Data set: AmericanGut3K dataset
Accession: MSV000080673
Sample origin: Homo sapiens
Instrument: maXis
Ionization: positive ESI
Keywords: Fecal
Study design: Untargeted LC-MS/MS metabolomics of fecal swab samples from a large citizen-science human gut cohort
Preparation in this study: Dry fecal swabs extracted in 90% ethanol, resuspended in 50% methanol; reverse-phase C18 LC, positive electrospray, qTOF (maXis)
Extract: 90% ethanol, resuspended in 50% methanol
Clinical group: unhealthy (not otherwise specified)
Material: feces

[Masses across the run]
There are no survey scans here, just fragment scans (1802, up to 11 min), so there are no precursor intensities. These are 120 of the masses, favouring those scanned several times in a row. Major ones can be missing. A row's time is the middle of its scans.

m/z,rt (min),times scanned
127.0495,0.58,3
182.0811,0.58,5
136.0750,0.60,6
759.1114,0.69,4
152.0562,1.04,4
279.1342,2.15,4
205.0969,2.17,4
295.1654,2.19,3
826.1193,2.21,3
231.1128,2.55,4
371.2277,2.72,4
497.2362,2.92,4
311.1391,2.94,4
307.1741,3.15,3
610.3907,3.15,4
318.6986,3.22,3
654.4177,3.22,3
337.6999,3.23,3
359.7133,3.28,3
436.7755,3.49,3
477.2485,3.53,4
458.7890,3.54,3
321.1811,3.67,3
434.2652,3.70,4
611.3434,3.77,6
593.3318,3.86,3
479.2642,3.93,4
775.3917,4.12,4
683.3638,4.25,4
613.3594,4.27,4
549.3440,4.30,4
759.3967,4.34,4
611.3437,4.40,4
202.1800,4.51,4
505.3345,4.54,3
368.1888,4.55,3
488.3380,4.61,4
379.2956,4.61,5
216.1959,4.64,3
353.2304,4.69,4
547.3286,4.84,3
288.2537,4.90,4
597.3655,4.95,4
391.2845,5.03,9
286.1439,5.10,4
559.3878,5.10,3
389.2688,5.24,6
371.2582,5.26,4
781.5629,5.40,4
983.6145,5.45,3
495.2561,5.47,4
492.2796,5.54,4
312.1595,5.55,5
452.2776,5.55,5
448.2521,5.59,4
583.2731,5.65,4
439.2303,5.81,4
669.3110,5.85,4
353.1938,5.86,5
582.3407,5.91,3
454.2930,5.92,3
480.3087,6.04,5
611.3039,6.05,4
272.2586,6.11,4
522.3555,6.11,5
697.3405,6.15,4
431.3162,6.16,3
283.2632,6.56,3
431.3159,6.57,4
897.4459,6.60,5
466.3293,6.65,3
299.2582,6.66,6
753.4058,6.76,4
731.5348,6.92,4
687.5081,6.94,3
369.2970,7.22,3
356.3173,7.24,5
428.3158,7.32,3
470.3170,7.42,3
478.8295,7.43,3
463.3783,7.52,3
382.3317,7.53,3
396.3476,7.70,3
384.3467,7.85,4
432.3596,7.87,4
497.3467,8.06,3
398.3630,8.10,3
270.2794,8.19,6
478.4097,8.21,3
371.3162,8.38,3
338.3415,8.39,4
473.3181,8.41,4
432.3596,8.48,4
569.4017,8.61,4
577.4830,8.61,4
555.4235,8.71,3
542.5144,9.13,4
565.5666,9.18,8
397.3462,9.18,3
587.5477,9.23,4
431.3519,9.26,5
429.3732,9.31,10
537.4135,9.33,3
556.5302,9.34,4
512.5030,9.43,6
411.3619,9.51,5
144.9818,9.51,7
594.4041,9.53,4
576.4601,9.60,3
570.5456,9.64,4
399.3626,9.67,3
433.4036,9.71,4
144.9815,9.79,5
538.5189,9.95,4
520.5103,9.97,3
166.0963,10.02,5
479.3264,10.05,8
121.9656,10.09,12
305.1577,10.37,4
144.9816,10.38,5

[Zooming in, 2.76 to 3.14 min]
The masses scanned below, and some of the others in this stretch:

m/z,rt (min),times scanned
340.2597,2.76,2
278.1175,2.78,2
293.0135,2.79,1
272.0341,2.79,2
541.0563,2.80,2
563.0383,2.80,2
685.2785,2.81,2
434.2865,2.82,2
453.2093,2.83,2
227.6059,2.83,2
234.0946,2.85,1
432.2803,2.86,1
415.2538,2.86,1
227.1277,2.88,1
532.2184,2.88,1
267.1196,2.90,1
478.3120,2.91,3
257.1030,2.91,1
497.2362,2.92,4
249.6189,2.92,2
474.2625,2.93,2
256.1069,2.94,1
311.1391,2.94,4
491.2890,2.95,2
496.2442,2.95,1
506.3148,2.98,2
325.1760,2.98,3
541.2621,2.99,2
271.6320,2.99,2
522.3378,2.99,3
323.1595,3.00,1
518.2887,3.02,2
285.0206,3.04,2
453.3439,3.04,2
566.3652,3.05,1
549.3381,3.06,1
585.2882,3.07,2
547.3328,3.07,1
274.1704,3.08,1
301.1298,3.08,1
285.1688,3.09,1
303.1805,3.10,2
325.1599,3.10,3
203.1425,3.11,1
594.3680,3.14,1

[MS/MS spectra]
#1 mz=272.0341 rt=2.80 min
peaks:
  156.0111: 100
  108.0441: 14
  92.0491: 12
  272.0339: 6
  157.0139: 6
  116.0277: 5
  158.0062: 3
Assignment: Fragments with one fitting formula: 108.0441 C6H6NO+, 92.0491 C6H6N+. Formula candidates: C9H10N3O5S+, score 0.20. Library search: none.

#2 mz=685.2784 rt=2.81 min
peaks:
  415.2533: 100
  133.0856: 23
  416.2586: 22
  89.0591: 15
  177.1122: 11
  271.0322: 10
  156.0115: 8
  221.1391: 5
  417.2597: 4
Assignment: Fragments with one fitting formula: 133.0856 C6H13O3+, 89.0591 C4H9O2+. Commonly read as 133.0856 (polyethylene glycol unit), though other structures fit. No formula scored well. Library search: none.

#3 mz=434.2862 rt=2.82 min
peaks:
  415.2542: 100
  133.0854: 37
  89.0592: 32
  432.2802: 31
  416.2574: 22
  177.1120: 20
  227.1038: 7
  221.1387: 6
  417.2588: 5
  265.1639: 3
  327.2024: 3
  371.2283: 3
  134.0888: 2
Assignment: Fragments with one fitting formula: 133.0854 C6H13O3+, 89.0592 C4H9O2+. Commonly read as 133.0854 (polyethylene glycol unit), 89.0592 (polyethylene glycol unit), though other structures fit. No formula scored well. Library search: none.

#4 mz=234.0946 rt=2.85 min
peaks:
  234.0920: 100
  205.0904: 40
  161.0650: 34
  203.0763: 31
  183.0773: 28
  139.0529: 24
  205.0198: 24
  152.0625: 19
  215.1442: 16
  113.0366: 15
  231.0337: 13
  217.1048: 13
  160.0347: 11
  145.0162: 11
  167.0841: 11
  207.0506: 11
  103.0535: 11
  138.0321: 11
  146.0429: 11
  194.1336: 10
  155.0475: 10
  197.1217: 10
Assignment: Fragments with one fitting formula: 103.0535 C8H7+. No formula scored well. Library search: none.

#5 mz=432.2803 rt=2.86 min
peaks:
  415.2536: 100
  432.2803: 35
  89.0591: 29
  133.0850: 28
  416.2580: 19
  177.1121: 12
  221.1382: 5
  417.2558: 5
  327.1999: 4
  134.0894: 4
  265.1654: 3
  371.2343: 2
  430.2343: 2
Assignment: Likely Nonaethylene glycol, OCCOCCOCCOCCOCCOCCOCCOCCOCCO (C18H38O10, [M+NH4]+).
Candidates for C18H38O10 [M+NH4]+, with the chance of each: Nonaethylene glycol, OCCOCCOCCOCCOCCOCCOCCOCCOCCO: 87%; none of these: 13%
Peak assignments: m/z 432.2803 C18H42NO10+ (precursor); m/z 415.2536 C18H39O10+; m/z 327.1999 C14H31O8+ (piece *OCCOCCOCCOCCOCCOCCOCCO); m/z 221.1382 C10H21O5+ (piece *CCOCCOCCOCCOCCO); m/z 177.1121 C8H17O4+ (piece *CCOCCOCCOCCO); m/z 133.0850 C6H13O3+ (piece *CCOCCOCCO); m/z 89.0591 C4H9O2+ (piece *CCOCCO)

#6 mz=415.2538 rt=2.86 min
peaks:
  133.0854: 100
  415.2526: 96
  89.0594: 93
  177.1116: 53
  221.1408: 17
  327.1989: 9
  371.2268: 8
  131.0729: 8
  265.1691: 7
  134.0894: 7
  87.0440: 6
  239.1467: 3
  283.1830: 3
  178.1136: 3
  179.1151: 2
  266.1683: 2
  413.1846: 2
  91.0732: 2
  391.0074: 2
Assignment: Comes out with scan 5, and the two masses fit one molecule, C18H38O10, as [M+NH4]+ there and [M+H]+ here. Nonaethylene glycol, C18H38O10, [M+H]+, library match (level 2). SMILES OCCOCCOCCOCCOCCOCCOCCOCCOCCO.
Peak assignments: m/z 415.2526 C18H39O10+ (precursor); m/z 371.2268 C16H35O9+; m/z 177.1116 C8H17O4+ (piece *CCOCCOCCOCCO); m/z 133.0854 C6H13O3+ (piece *CCOCCOCCO); m/z 89.0594 C4H9O2+ (piece *CCOCCO); m/z 87.0440 C4H7O2+

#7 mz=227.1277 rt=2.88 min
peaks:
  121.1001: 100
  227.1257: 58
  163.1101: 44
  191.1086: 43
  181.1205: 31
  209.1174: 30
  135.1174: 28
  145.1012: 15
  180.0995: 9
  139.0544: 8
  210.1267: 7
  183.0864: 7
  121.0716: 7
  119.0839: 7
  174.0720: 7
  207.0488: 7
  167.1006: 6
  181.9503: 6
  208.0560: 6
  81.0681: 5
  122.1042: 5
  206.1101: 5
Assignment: Mass differences fit H2O to 209.1174, CH2O2 + H2O to 163.1101. No formula scored well. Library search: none.

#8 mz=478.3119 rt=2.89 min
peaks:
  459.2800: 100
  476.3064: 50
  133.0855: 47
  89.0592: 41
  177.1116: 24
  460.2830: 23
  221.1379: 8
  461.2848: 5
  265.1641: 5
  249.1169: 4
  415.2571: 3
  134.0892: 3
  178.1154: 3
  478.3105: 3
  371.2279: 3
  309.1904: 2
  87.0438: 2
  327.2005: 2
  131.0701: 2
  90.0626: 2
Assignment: Fragments with one fitting formula: 133.0855 C6H13O3+, 89.0592 C4H9O2+. Commonly read as 133.0855 (polyethylene glycol unit), 89.0592 (polyethylene glycol unit), though other structures fit. No formula scored well. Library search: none.

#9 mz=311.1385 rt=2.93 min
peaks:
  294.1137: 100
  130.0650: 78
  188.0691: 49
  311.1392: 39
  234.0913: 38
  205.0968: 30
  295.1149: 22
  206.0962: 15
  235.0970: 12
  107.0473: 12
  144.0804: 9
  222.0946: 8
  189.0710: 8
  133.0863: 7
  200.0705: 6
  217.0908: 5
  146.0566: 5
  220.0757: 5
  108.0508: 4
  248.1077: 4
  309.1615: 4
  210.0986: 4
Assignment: C18H19N2O3+; most likely C18H18N2O3 as [M+H]+. No structure assigned. This scan alone may not settle the call.
Peak assignments: m/z 311.1392 C18H19N2O3+ (precursor); m/z 234.0913 C16H12NO+; m/z 220.0757 C15H10NO+; m/z 206.0962 C15H12N+; m/z 205.0968 C11H13N2O2+; m/z 200.0705 C12H10NO2+; m/z 188.0691 C11H10NO2+; m/z 144.0804 C10H10N+; m/z 130.0650 C9H8N+

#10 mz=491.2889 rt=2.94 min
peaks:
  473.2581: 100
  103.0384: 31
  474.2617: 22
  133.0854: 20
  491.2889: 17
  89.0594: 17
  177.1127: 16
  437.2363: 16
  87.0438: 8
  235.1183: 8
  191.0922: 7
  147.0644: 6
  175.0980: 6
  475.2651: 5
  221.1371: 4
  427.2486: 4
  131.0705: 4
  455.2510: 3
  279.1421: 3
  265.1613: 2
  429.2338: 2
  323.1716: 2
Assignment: Fragments with one fitting formula: 133.0854 C6H13O3+, 103.0384 C4H7O3+, 89.0594 C4H9O2+, 87.0438 C4H7O2+. Commonly read as 133.0854 (polyethylene glycol unit), 89.0594 (polyethylene glycol unit), though other structures fit. No formula scored well. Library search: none.

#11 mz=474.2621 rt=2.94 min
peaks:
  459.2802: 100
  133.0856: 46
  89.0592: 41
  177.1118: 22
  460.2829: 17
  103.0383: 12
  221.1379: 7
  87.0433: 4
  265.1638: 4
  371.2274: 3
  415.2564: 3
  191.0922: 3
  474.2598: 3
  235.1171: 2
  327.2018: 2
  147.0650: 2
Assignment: Fragments with one fitting formula: 133.0856 C6H13O3+, 103.0383 C4H7O3+, 89.0592 C4H9O2+. Commonly read as 133.0856 (polyethylene glycol unit), 89.0592 (polyethylene glycol unit), though other structures fit. No formula scored well. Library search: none.

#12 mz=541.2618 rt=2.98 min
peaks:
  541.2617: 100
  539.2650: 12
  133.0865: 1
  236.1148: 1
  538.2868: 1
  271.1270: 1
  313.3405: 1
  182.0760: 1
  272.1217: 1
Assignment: Best ion formula, uncertain: C22H46KO12+. This ion alone may not settle the call.

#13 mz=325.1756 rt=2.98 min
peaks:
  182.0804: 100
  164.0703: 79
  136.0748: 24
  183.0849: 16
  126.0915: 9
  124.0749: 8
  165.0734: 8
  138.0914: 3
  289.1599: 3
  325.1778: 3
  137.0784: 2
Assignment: Best ion formula, uncertain: C16H25N2O5+. This ion alone may not settle the call.
Peak assignments: m/z 182.0804 C9H12NO3+; m/z 164.0703 C9H10NO2+; m/z 136.0748 C8H10NO+; m/z 126.0915 C7H12NO+; m/z 124.0749 C7H10NO+

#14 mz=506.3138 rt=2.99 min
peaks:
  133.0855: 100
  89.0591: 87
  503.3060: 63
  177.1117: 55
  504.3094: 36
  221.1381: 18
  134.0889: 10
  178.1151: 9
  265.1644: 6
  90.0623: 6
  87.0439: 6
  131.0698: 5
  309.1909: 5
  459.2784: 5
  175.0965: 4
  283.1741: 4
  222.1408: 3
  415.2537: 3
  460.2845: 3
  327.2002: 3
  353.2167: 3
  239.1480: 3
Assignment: Fragments with one fitting formula: 133.0855 C6H13O3+, 131.0698 C6H11O3+, 89.0591 C4H9O2+, 87.0439 C4H7O2+. Commonly read as 133.0855 (polyethylene glycol unit), 89.0591 (polyethylene glycol unit), though other structures fit. No formula scored well. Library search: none.

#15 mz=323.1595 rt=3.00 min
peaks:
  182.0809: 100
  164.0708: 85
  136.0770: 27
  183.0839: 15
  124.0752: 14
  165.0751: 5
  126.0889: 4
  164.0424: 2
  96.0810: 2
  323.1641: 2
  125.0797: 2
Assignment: Best ion formula, uncertain: C16H23N2O5+.
Peak assignments: m/z 182.0809 C9H12NO3+; m/z 164.0708 C9H10NO2+; m/z 124.0752 C7H10NO+

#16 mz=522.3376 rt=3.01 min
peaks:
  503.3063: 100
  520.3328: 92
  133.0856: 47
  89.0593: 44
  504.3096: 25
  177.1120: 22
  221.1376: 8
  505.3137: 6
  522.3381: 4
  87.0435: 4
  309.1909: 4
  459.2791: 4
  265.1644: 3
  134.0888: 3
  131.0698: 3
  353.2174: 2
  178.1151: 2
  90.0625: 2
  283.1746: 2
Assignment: Fragments with one fitting formula: 133.0856 C6H13O3+, 89.0593 C4H9O2+. Commonly read as 133.0856 (polyethylene glycol unit), 89.0593 (polyethylene glycol unit), though other structures fit. No formula scored well. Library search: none.

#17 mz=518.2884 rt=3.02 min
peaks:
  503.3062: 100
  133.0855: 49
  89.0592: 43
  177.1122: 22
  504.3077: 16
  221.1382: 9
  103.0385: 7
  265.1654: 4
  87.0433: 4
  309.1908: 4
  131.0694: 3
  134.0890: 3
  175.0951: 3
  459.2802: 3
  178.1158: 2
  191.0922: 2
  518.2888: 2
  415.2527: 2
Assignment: Fragments with one fitting formula: 133.0855 C6H13O3+, 103.0385 C4H7O3+, 89.0592 C4H9O2+. Commonly read as 133.0855 (polyethylene glycol unit), 89.0592 (polyethylene glycol unit), though other structures fit. No formula scored well. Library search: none.

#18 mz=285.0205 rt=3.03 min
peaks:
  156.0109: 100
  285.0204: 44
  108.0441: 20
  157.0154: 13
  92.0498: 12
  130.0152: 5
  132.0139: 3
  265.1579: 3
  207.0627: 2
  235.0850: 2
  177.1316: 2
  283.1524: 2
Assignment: Likely Sulfachloropyridazine, Nc1ccc(S(=O)(=O)Nc2ccc(Cl)nn2)cc1 (C10H9ClN4O2S, [M+H]+). Class: Benzene and substituted derivatives.
Candidates for C10H9ClN4O2S [M+H]+, with the chance of each: Sulfachloropyridazine, Nc1ccc(S(=O)(=O)Nc2ccc(Cl)nn2)cc1: 88%; Sulfaclozine, Nc1ccc(S(=O)(=O)Nc2cncc(Cl)n2)cc1: 4%; none of these: 8%
Peak assignments: m/z 285.0204 C10H10ClN4O2S+ (precursor); m/z 156.0109 C6H6NO2S+ (piece *S(=O)(=O)c1ccc(N)cc1); m/z 108.0441 C6H6NO+; m/z 92.0498 C6H6N+ (piece *c1ccc(N)cc1)

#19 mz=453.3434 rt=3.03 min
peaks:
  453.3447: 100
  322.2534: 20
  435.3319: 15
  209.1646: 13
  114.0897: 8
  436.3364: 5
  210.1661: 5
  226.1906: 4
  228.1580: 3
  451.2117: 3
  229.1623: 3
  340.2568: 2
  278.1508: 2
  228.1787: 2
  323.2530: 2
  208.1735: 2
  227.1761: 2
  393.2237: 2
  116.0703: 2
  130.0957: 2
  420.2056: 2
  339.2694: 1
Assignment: Composition C24H45N4O4+; not identified further. Class: Lactams. This scan alone may not settle the call.
Peak assignments: m/z 453.3447 C24H45N4O4+ (precursor); m/z 435.3319 C24H43N4O3+; m/z 278.1508 C16H22O4+•; m/z 228.1580 C12H22NO3+; m/z 226.1906 C12H24N3O+; m/z 209.1646 C12H21N2O+; m/z 116.0703 C5H10NO2+

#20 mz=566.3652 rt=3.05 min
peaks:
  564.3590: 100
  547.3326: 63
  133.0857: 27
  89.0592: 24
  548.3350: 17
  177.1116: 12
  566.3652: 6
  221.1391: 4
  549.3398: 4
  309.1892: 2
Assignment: Fragments with one fitting formula: 133.0857 C6H13O3+, 89.0592 C4H9O2+. Commonly read as 133.0857 (polyethylene glycol unit), 89.0592 (polyethylene glycol unit), though other structures fit. No formula scored well. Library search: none.

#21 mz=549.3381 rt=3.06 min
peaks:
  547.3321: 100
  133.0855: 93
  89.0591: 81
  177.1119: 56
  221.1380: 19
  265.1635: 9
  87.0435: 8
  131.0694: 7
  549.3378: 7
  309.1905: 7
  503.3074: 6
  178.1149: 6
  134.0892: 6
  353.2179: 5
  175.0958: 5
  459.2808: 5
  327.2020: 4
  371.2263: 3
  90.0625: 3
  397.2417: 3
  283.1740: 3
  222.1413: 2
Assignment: Fragments with one fitting formula: 133.0855 C6H13O3+, 89.0591 C4H9O2+, 87.0435 C4H7O2+. Commonly read as 133.0855 (polyethylene glycol unit), 89.0591 (polyethylene glycol unit), though other structures fit. No formula scored well. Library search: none.

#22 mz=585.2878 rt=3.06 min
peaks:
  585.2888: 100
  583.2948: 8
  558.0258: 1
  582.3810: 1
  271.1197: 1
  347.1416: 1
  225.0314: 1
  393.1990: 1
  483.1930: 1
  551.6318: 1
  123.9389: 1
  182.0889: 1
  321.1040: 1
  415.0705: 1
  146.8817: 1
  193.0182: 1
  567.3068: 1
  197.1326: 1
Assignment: Best ion formula, uncertain: C24H50KO13+. This scan alone may not settle the call.

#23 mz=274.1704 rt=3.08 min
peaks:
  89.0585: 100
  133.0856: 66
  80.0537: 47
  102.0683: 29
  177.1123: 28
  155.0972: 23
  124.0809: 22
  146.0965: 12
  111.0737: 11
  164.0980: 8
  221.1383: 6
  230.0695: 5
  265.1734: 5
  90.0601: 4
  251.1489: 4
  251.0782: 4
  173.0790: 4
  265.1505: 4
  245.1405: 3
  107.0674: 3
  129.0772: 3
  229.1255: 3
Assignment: No formula scored well. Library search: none.

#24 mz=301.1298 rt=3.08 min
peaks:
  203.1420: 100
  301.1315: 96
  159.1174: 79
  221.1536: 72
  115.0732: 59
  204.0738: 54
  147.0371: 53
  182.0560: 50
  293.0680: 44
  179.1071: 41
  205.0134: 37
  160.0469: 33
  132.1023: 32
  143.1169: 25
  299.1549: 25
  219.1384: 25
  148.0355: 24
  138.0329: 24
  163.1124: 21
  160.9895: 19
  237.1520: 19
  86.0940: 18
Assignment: No formula scored well. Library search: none.

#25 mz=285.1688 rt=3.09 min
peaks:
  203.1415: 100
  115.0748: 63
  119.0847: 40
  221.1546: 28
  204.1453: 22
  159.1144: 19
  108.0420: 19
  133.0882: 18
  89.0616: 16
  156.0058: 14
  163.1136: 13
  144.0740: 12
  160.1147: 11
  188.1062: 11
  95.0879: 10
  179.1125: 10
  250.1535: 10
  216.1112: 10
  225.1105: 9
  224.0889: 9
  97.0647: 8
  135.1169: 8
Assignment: Best ion formula, uncertain: C15H25O5+. This scan alone may not settle the call.
Peak assignments: m/z 203.1415 C14H19O+; m/z 135.1169 C10H15+; m/z 119.0847 C9H11+; m/z 115.0748 C6H11O2+; m/z 97.0647 C6H9O+

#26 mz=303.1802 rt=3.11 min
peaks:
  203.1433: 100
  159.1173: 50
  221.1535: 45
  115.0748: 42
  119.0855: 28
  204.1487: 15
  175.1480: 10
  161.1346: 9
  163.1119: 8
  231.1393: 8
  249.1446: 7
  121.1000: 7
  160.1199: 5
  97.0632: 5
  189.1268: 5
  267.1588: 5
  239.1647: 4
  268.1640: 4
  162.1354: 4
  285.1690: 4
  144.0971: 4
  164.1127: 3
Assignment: C15H27O6+; most likely C15H26O6 as [M+H]+. No structure assigned.
Peak assignments: m/z 267.1588 C15H23O4+; m/z 221.1535 C14H21O2+; m/z 203.1433 C14H19O+; m/z 189.1268 C13H17O+; m/z 175.1480 C13H19+; m/z 163.1119 C11H15O+; m/z 159.1173 C12H15+; m/z 121.1000 C9H13+; m/z 119.0855 C9H11+; m/z 115.0748 C6H11O2+

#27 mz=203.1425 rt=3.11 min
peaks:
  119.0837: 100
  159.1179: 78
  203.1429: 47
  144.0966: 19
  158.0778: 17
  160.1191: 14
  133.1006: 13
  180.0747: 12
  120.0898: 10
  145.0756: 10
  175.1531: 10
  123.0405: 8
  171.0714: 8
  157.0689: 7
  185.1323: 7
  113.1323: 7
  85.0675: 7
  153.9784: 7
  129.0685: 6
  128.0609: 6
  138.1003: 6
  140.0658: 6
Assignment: Best ion formula, uncertain: C14H19O+. This scan alone may not settle the call. Some main peaks are unassigned, so the spectrum may be mixed.

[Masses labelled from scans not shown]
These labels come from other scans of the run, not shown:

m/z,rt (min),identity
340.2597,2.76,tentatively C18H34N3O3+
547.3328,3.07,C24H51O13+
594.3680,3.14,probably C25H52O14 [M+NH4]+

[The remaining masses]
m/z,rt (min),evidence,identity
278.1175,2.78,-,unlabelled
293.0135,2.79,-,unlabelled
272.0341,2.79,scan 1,unlabelled
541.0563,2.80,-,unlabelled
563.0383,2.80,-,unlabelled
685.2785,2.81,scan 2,unlabelled
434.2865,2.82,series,"probably a PEG-type polymer or detergent, one of a series 44.026 Da apart in neutral mass"
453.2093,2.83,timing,"probably [M+K]+ of the molecule that gives 415.2538 (putatively Nonaethylene glycol), usually a lab contaminant"
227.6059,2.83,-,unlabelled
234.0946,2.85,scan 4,unlabelled
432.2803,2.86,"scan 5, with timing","probably [M+NH4]+ of the molecule that gives 415.2538 (putatively Nonaethylene glycol), usually a lab contaminant"
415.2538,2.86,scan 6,"putatively Nonaethylene glycol, C18H38O10 [M+H]+, usually a lab contaminant"
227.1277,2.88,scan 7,unlabelled
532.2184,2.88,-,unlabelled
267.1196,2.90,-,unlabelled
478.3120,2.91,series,"probably a PEG-type polymer or detergent, one of a series 44.026 Da apart in neutral mass"
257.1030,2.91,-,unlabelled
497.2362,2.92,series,"probably a PEG-type polymer or detergent, one of a series 44.026 Da apart in neutral mass"
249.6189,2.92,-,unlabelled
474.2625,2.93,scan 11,unlabelled
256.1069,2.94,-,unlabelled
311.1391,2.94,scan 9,probably C18H18N2O3 [M+H]+
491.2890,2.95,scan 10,unlabelled
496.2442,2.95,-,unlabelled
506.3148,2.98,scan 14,unlabelled
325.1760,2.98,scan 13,tentatively C16H25N2O5+
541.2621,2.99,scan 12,"tentatively C22H46KO12+, in a PEG-type series, so probably a contaminant"
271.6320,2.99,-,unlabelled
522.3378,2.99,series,"probably a PEG-type polymer or detergent, one of a series 44.026 Da apart in neutral mass"
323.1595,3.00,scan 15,tentatively C16H23N2O5+
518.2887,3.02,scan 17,unlabelled
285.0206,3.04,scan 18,"likely Sulfachloropyridazine, C10H9ClN4O2S [M+H]+, often an added standard"
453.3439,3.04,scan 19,probably C24H45N4O4+
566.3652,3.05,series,"probably a PEG-type polymer or detergent, one of a series 44.026 Da apart in neutral mass"
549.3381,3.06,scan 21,unlabelled
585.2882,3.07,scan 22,"tentatively C24H50KO13+, in a PEG-type series, so probably a contaminant"
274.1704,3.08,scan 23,unlabelled
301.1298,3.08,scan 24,unlabelled
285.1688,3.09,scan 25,tentatively C15H25O5+
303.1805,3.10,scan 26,probably C15H26O6 [M+H]+
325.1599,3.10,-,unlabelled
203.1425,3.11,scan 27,tentatively C14H19O+ (the spectrum may be mixed)

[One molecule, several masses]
- At 2.86 min, 3 masses probably come from one molecule, putatively Nonaethylene glycol (C18H38O10), usually a lab contaminant: 415.2538 [M+H]+, 432.2803 [M+NH4]+ and 453.2093 [M+K]+.